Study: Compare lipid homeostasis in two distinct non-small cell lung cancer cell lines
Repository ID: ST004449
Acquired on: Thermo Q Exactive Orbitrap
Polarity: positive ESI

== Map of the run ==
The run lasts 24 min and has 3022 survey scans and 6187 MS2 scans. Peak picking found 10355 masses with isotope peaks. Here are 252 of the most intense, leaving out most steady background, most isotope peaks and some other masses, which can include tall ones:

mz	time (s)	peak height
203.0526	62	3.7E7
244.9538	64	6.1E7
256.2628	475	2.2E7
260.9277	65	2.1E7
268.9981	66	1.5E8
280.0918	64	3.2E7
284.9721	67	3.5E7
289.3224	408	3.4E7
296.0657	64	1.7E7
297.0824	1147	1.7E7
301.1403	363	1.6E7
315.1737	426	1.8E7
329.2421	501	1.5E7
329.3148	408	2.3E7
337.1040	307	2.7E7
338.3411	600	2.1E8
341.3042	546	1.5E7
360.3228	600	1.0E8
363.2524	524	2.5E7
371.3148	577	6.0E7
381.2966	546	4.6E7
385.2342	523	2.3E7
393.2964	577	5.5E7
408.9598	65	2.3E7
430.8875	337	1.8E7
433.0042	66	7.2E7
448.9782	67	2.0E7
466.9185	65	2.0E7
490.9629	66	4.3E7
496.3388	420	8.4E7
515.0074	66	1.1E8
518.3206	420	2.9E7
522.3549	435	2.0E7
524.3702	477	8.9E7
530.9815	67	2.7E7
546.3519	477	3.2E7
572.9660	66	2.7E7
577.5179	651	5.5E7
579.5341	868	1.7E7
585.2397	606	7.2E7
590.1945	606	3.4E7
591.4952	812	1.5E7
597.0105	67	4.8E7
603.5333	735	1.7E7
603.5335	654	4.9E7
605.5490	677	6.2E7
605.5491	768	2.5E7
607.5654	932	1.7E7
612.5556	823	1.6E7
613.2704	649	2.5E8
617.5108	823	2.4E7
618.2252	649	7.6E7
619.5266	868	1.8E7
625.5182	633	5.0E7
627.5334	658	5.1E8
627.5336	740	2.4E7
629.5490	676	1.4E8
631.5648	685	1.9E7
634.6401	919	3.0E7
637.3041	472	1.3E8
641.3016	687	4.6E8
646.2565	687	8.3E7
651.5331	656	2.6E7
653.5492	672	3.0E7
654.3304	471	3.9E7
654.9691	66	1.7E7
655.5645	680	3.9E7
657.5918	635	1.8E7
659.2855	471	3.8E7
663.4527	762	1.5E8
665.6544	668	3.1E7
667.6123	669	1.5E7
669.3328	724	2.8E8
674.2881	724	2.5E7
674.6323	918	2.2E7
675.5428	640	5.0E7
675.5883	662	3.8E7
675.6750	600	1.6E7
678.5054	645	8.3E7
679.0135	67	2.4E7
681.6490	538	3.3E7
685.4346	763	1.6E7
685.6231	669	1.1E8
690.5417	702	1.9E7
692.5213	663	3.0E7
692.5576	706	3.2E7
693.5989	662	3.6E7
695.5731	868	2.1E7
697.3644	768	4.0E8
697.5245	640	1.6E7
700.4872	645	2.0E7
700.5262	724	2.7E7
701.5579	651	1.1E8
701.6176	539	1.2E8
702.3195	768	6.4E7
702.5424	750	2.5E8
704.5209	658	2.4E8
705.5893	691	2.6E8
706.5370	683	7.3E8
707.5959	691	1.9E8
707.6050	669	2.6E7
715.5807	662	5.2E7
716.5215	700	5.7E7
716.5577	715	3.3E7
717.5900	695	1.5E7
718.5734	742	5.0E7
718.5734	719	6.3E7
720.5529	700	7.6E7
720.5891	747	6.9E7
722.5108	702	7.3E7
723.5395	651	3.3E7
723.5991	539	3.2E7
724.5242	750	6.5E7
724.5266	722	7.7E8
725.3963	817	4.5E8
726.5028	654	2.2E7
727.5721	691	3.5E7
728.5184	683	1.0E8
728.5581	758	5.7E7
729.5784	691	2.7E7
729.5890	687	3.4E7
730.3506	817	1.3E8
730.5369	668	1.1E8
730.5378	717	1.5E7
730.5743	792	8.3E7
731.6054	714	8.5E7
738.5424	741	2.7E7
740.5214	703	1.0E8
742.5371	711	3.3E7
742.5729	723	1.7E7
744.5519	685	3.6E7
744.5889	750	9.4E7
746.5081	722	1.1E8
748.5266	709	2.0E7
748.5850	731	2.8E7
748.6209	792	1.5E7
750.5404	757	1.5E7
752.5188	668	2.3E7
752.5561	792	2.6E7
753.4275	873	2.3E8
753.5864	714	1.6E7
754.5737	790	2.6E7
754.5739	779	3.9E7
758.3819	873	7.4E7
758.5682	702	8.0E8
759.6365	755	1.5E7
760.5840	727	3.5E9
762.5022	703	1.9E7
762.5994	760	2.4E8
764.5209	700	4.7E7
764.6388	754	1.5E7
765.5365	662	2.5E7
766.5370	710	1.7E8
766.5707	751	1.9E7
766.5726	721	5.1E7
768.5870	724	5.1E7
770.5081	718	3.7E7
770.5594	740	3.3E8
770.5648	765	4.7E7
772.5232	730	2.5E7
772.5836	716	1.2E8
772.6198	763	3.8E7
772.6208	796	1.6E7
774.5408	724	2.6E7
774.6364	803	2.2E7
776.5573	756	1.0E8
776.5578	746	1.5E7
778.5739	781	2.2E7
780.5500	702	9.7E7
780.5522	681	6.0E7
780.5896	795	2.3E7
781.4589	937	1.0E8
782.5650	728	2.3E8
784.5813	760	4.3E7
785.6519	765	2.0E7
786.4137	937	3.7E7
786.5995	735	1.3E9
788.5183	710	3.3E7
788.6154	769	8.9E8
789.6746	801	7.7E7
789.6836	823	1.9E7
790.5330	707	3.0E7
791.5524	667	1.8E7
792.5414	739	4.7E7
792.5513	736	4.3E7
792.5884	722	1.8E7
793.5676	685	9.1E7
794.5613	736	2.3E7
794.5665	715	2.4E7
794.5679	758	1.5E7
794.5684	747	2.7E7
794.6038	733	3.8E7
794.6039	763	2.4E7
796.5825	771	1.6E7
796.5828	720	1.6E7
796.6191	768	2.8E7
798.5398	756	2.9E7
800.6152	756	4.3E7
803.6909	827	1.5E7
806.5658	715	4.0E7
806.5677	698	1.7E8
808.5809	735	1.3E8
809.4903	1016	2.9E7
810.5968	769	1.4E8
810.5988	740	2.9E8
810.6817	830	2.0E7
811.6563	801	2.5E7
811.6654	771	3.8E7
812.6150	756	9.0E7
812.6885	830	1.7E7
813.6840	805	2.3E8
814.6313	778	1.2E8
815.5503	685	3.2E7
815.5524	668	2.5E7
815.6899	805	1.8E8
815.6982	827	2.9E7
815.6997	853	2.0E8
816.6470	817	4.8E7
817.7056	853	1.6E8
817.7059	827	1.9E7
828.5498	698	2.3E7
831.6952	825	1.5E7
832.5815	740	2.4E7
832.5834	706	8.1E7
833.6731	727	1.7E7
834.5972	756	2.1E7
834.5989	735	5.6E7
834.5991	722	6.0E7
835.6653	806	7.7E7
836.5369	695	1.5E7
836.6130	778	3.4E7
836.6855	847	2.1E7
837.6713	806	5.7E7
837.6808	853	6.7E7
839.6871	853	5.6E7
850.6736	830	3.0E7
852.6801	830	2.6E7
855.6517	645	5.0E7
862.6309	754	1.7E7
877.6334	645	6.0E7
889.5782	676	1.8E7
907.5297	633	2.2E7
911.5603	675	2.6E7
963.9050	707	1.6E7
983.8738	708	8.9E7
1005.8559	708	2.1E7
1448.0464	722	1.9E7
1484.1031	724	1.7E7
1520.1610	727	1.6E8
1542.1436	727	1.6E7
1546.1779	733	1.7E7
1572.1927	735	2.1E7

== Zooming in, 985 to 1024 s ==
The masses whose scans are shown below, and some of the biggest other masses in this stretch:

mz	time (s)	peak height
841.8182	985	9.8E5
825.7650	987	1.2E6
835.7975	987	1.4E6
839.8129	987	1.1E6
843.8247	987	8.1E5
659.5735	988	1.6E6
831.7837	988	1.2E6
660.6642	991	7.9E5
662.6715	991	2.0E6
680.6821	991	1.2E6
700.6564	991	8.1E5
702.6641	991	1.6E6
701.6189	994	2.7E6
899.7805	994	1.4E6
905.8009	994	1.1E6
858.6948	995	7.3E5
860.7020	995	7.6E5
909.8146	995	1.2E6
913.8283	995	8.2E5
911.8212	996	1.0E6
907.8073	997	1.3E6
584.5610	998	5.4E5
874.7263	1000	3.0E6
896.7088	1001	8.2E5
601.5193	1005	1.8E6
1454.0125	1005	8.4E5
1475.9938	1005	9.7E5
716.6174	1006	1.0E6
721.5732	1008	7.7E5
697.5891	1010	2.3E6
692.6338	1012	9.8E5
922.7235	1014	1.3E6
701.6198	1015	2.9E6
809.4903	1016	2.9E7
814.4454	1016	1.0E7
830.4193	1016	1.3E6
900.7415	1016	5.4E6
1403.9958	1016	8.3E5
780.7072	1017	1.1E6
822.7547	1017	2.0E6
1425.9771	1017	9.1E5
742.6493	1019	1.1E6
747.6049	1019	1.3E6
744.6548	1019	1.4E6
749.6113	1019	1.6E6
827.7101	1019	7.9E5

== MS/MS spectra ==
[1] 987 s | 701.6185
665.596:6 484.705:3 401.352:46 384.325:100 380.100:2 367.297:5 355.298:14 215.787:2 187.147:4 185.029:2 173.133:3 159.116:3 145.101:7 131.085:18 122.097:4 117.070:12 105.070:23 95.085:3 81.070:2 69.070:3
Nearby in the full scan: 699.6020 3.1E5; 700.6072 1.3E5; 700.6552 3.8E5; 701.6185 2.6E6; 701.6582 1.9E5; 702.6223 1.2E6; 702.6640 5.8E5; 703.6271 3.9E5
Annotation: Tentative composition C44H81N2O4+. Class: Fatty Acyls.
Chance of each structure for C44H80N2O4 [M+H]+: CCCCCCC(O)CCCCCCCCCCC(=O)NCc1cccc(CNC(=O)CCCCCCCCCCC(O)CCCCCC)c1 0.47; other 0.53
Peak formulas, by exact mass: 665.596: C44H77N2O2+ (loss of 2 H2O); 401.352: C26H45N2O+; 384.325: C26H42NO+; 355.298: C25H39O+; 187.147: C14H19+; 145.101: C11H13+; 131.085: C10H11+; 122.097: C8H12N+; 117.070: C9H9+; 105.070: C8H9+

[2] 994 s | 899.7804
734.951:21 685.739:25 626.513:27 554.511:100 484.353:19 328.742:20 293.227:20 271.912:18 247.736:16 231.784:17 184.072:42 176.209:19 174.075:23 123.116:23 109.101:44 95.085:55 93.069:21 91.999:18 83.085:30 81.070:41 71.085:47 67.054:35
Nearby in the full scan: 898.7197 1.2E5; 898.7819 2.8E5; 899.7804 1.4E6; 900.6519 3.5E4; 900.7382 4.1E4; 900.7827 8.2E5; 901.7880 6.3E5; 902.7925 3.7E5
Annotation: Fragments with one fitting formula: 109.101 C8H13+, 95.085 C7H11+, 93.069 C7H9+, 83.085 C6H11+, 81.070 C6H9+, 71.085 C5H11+, 67.054 C5H7+. No confident formula. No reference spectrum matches.

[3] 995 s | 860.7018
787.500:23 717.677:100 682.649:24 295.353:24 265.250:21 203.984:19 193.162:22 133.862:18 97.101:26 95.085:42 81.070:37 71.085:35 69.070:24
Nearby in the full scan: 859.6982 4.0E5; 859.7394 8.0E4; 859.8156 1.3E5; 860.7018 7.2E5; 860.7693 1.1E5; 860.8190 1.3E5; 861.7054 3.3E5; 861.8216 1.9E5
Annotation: Fragments with one fitting formula: 97.101 C7H13+, 95.085 C7H11+, 81.070 C6H9+, 71.085 C5H11+, 69.070 C5H9+. No confident formula. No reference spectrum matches.

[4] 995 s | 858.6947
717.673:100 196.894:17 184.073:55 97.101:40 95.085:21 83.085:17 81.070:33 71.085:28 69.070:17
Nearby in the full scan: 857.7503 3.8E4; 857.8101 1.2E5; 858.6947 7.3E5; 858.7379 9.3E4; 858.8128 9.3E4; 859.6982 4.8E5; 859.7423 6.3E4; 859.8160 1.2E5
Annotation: Tentative composition C49H97NO8P+. Class: Glycerophospholipids.
Peak formulas, by exact mass: 717.673: C47H89O4+; 184.073: C5H15NO4P+; 97.101: C7H13+; 95.085: C7H11+; 83.085: C6H11+; 81.070: C6H9+; 71.085: C5H11+; 69.070: C5H9+

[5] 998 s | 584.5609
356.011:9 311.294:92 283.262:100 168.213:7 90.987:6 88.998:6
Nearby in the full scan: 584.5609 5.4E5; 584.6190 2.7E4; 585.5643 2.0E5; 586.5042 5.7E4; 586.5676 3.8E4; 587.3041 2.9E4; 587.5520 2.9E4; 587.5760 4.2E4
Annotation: Composition C36H74NO4+; not identified further. Class: Fatty Acyls.
Chance of each structure for C36H70O4 [M+NH4]+: 2-hexadecanoyloxyethyl octadecanoate, CCCCCCCCCCCCCCCCCC(=O)OCCOC(=O)CCCCCCCCCCCCCCC 0.11; dipentadecan-7-yl hexanedioate, CCCCCCCCC(CCCCCC)OC(=O)CCCCC(=O)OC(CCCCCC)CCCCCCCC 0.07; ethyl 12-hexadecanoyloxyoctadecanoate, CCCCCCCCCCCCCCCC(=O)OC(CCCCCC)CCCCCCCCCCC(=O)OCC 0.06; 3-hexadecanoyloxybutyl hexadecanoate, CCCCCCCCCCCCCCCC(=O)OCCC(C)OC(=O)CCCCCCCCCCCCCCC 0.06; dipentadecan-8-yl hexanedioate, CCCCCCCC(CCCCCCC)OC(=O)CCCCC(=O)OC(CCCCCCC)CCCCCCC 0.04; other 0.66
Peak formulas, by exact mass: 311.294: C20H39O2+; 283.262: C18H35O2+

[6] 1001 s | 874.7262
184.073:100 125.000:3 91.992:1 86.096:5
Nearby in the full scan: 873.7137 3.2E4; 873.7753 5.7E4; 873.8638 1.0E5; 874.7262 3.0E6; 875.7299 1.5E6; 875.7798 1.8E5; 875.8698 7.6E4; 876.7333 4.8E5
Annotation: C50H101NO8P+; most likely C50H100NO8P as [M+H]+. No structure assigned. Class: Glycerophospholipids.
Peak formulas, by exact mass: 184.073: C5H15NO4P+; 86.096: C5H12N+

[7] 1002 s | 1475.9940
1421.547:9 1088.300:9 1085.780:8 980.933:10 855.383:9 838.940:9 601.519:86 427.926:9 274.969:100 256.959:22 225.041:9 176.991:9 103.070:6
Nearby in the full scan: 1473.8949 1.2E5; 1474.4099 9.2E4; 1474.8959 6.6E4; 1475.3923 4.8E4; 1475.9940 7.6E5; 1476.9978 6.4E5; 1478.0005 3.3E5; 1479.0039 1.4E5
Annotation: Tentative composition C81H146NaO17P2+. Class: Glycerophospholipids.
Peak formulas, by exact mass: 274.969: C3H10NaO9P2+; 256.959: C3H8NaO8P2+; 225.041: C5H16NaO4P2+; 176.991: C3H7NaO5P+

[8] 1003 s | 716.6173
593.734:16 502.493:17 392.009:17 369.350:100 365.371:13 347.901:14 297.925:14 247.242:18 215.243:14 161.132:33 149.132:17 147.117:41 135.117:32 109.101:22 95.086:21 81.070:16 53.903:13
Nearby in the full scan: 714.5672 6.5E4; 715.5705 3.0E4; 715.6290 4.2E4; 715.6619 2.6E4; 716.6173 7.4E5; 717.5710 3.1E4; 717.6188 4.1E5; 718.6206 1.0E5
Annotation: Tentative composition C45H82NO5+.
Peak formulas, by exact mass: 369.350: C27H45+; 247.242: C18H31+; 161.132: C12H17+; 149.132: C11H17+; 147.117: C11H15+; 135.117: C10H15+; 109.101: C8H13+; 95.086: C7H11+; 81.070: C6H9+

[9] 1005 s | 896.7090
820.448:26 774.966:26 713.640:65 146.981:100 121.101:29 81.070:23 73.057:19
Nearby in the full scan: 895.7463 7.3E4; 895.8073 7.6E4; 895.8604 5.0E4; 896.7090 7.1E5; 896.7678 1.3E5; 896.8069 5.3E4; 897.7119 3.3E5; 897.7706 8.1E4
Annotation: Comes out with scan 6, and the two masses fit one molecule, C50H100NO8P, as [M+H]+ there and [M+Na]+ here. Likely the lipid PC 42:0 (C50H100NO8P, [M+Na]+). This ion alone may not settle the call.
Peak formulas, by exact mass: 146.981: C2H5NaO4P+; 121.101: C9H13+; 81.070: C6H9+

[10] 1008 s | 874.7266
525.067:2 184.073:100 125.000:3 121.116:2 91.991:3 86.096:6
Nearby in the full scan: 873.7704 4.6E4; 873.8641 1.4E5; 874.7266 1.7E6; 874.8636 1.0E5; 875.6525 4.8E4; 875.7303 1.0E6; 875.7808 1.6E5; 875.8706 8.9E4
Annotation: Appears at about the same time as scan 9, and together they fit one molecule, C50H100NO8P, as [M+Na]+ there and [M+H]+ here. phosphatidylcholine; PC 42:0; C50H100NO8P; [M+H]+.
Peak formulas, by exact mass: 184.073: C5H15NO4P+; 86.096: C5H12N+

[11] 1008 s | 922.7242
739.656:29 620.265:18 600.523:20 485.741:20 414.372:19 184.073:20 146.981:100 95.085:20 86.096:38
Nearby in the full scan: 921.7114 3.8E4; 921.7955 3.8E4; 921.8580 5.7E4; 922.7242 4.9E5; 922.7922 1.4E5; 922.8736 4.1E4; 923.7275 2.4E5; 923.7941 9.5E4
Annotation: A weak lead: PC 44:1, C52H102NO8P, [M+Na]+. This ion alone may not settle the call.
Peak formulas, by exact mass: 414.372: C28H48NO+; 146.981: C2H5NaO4P+; 95.085: C7H11+; 86.096: C5H12N+

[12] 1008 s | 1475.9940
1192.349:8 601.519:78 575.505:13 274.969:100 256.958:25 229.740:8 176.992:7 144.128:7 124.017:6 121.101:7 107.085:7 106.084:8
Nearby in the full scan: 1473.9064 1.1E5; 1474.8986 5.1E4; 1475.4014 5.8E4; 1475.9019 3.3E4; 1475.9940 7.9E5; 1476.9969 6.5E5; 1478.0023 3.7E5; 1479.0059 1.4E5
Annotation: Tentative composition C81H146NaO17P2+.
Peak formulas, by exact mass: 274.969: C3H10NaO9P2+; 256.958: C3H8NaO8P2+; 176.992: C3H7NaO5P+; 121.101: C9H13+; 107.085: C8H11+

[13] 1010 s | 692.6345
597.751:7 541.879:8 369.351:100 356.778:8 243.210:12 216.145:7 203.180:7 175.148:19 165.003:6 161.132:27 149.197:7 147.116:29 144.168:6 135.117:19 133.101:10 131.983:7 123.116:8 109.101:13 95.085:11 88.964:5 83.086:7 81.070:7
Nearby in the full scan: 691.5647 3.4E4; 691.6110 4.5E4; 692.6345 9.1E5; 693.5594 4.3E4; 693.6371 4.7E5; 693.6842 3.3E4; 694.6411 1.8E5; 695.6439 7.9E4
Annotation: Level 3: CE 20:3 | C47H78O2 | [M+NH4]+.
Peak formulas, by exact mass: 369.351: C27H45+; 243.210: C18H27+; 203.180: C15H23+; 175.148: C13H19+; 161.132: C12H17+; 147.116: C11H15+; 135.117: C10H15+; 133.101: C10H13+; 123.116: C9H15+; 109.101: C8H13+; 95.085: C7H11+; 83.086: C6H11+; 81.070: C6H9+

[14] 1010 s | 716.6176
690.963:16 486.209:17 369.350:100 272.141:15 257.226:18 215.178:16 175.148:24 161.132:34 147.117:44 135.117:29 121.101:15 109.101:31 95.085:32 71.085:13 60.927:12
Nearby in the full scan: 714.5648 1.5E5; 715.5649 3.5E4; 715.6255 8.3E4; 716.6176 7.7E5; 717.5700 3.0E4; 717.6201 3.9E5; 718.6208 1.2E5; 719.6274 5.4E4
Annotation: Tentative composition C45H82NO5+.
Peak formulas, by exact mass: 369.350: C27H45+; 272.141: C17H20O3+•; 257.226: C19H29+; 215.178: C16H23+; 175.148: C13H19+; 161.132: C12H17+; 147.117: C11H15+; 135.117: C10H15+; 121.101: C9H13+; 109.101: C8H13+; 95.085: C7H11+; 71.085: C5H11+

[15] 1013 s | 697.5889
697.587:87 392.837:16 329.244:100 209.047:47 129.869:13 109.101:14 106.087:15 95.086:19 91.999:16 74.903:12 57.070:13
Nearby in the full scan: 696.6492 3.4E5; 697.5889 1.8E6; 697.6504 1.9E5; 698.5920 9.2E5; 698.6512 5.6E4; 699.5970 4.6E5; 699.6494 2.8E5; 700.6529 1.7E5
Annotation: Comes out with scan 13, and the two masses fit one molecule, C47H78O2, as [M+NH4]+ there and [M+Na]+ here. Likely the lipid CE 20:3 (C47H78O2, [M+Na]+). This ion alone may not settle the call.
Peak formulas, by exact mass: 697.587: precursor; 329.244: C20H34NaO2+; 109.101: C8H13+; 95.086: C7H11+; 57.070: C4H9+

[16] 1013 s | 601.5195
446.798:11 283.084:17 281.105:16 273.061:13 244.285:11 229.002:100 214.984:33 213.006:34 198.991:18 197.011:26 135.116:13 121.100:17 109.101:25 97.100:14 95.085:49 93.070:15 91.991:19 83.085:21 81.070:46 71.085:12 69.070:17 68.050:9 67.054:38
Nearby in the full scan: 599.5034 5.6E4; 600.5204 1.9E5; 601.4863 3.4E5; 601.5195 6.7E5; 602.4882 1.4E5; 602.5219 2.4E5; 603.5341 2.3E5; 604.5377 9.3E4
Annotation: Composition C39H69O4+; not identified further. A better scan would help confirm this.

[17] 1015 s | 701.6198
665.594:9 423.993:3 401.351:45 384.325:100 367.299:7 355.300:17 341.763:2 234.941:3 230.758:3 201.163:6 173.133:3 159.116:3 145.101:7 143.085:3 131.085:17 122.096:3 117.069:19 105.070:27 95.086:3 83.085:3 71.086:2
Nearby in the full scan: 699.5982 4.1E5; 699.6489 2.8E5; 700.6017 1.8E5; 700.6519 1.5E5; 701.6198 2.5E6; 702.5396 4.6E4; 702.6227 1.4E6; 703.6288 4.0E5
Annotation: Tentative composition C44H81N2O4+.
Chance of each structure for C44H80N2O4 [M+H]+: CCCCCCC(O)CCCCCCCCCCC(=O)NCc1cccc(CNC(=O)CCCCCCCCCCC(O)CCCCCC)c1 0.47; other 0.53
Peak formulas, by exact mass: 665.594: C44H77N2O2+ (loss of 2 H2O); 401.351: C26H45N2O+; 384.325: C26H42NO+; 367.299: C26H39O+; 201.163: C15H21+; 145.101: C11H13+; 131.085: C10H11+; 117.069: C9H9+; 105.070: C8H9+

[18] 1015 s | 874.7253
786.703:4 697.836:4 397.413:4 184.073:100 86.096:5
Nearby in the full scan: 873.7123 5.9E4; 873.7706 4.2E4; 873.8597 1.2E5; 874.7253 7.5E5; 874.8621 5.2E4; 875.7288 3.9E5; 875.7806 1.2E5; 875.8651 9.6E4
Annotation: Appears at about the same time as scan 9, and together they fit one molecule, C50H100NO8P, as [M+Na]+ there and [M+H]+ here. phosphatidylcholine; PC 42:0; C50H100NO8P; [M+H]+.
Peak formulas, by exact mass: 184.073: C5H15NO4P+; 86.096: C5H12N+

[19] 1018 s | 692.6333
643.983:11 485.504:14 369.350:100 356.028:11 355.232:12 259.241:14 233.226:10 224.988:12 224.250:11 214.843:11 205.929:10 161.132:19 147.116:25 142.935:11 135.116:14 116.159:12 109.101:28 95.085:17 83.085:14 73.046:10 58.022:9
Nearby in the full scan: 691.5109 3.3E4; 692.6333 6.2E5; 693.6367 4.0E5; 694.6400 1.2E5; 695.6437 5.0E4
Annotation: CE 20:3, C47H78O2, [M+NH4]+; cholesteryl ester by its class-specific fragments.
Peak formulas, by exact mass: 369.350: C27H45+; 259.241: C19H31+; 233.226: C17H29+; 161.132: C12H17+; 147.116: C11H15+; 135.116: C10H15+; 109.101: C8H13+; 95.085: C7H11+; 83.085: C6H11+

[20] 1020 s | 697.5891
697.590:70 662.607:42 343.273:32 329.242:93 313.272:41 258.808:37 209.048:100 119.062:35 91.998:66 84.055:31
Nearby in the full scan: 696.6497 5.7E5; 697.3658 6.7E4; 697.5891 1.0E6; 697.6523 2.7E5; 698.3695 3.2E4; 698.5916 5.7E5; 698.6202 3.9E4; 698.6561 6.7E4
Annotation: Elutes with scan 13, and the two masses fit one molecule, C47H78O2, as [M+NH4]+ there and [M+Na]+ here. The ion is then C47H78NaO2+.

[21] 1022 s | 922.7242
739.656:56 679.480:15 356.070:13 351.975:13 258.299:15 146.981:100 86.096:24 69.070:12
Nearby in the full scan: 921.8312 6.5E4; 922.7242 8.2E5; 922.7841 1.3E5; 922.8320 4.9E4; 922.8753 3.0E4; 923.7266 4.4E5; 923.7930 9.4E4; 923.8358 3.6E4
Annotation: Likely the lipid PC 44:1 (C52H102NO8P, [M+Na]+). This ion alone may not settle the call.
Peak formulas, by exact mass: 146.981: C2H5NaO4P+; 86.096: C5H12N+; 69.070: C5H9+

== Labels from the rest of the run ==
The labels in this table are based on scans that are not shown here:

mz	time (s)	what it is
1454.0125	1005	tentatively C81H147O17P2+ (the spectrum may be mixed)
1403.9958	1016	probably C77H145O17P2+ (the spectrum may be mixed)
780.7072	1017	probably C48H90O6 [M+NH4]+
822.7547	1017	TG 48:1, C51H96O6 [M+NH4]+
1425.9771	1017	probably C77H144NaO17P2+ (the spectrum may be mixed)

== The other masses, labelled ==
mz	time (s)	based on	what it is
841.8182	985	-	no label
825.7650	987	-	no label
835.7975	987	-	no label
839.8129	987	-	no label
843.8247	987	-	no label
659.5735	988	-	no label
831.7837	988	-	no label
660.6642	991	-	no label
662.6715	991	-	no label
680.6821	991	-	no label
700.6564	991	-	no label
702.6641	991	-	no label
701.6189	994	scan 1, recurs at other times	tentatively C44H81N2O4+ (perhaps background, or a peak's tail)
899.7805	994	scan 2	no label
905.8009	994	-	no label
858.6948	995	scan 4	tentatively C49H97NO8P+
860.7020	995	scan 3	no label
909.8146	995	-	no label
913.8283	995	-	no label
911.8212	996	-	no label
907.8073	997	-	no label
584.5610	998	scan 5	C36H74NO4+
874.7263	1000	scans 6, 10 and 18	PC 42:0, C50H100NO8P [M+H]+
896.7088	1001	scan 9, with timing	probably [M+Na]+ of the molecule that gives 874.7263 (PC 42:0)
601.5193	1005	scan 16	probably C39H69O4+
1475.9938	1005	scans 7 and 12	tentatively C81H146NaO17P2+
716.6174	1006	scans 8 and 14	tentatively C45H82NO5+
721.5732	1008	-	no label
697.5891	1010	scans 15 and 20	likely CE 20:3, C47H78O2 [M+Na]+
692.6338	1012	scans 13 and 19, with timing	probably [M+NH4]+ of the molecule that gives 697.5891 (likely CE 20:3)
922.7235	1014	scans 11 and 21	likely PC 44:1, C52H102NO8P [M+Na]+
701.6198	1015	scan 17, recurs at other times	tentatively C44H81N2O4+ (perhaps background, or a peak's tail)
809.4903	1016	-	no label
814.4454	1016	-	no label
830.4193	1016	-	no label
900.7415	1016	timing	probably [M+H]+ of the molecule that gives 922.7235 (likely PC 44:1)
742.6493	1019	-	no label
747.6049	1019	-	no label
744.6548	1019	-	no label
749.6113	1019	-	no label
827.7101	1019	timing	probably [M+Na]+ of the molecule that gives 822.7547 (TG 48:1)

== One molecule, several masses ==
- At 1000 s, 2 masses probably come from one molecule, PC 42:0 (C50H100NO8P): 874.7263 [M+H]+ and 896.7088 [M+Na]+.
- At 1010 s, 2 masses probably come from one molecule, likely CE 20:3 (C47H78O2): 697.5891 [M+Na]+ and 692.6338 [M+NH4]+.
- At 1014 s, 2 masses probably come from one molecule, likely PC 44:1 (C52H102NO8P): 922.7235 [M+Na]+ and 900.7415 [M+H]+.
- At 1017 s, 2 masses probably come from one molecule, TG 48:1 (C51H96O6): 822.7547 [M+NH4]+ and 827.7101 [M+Na]+.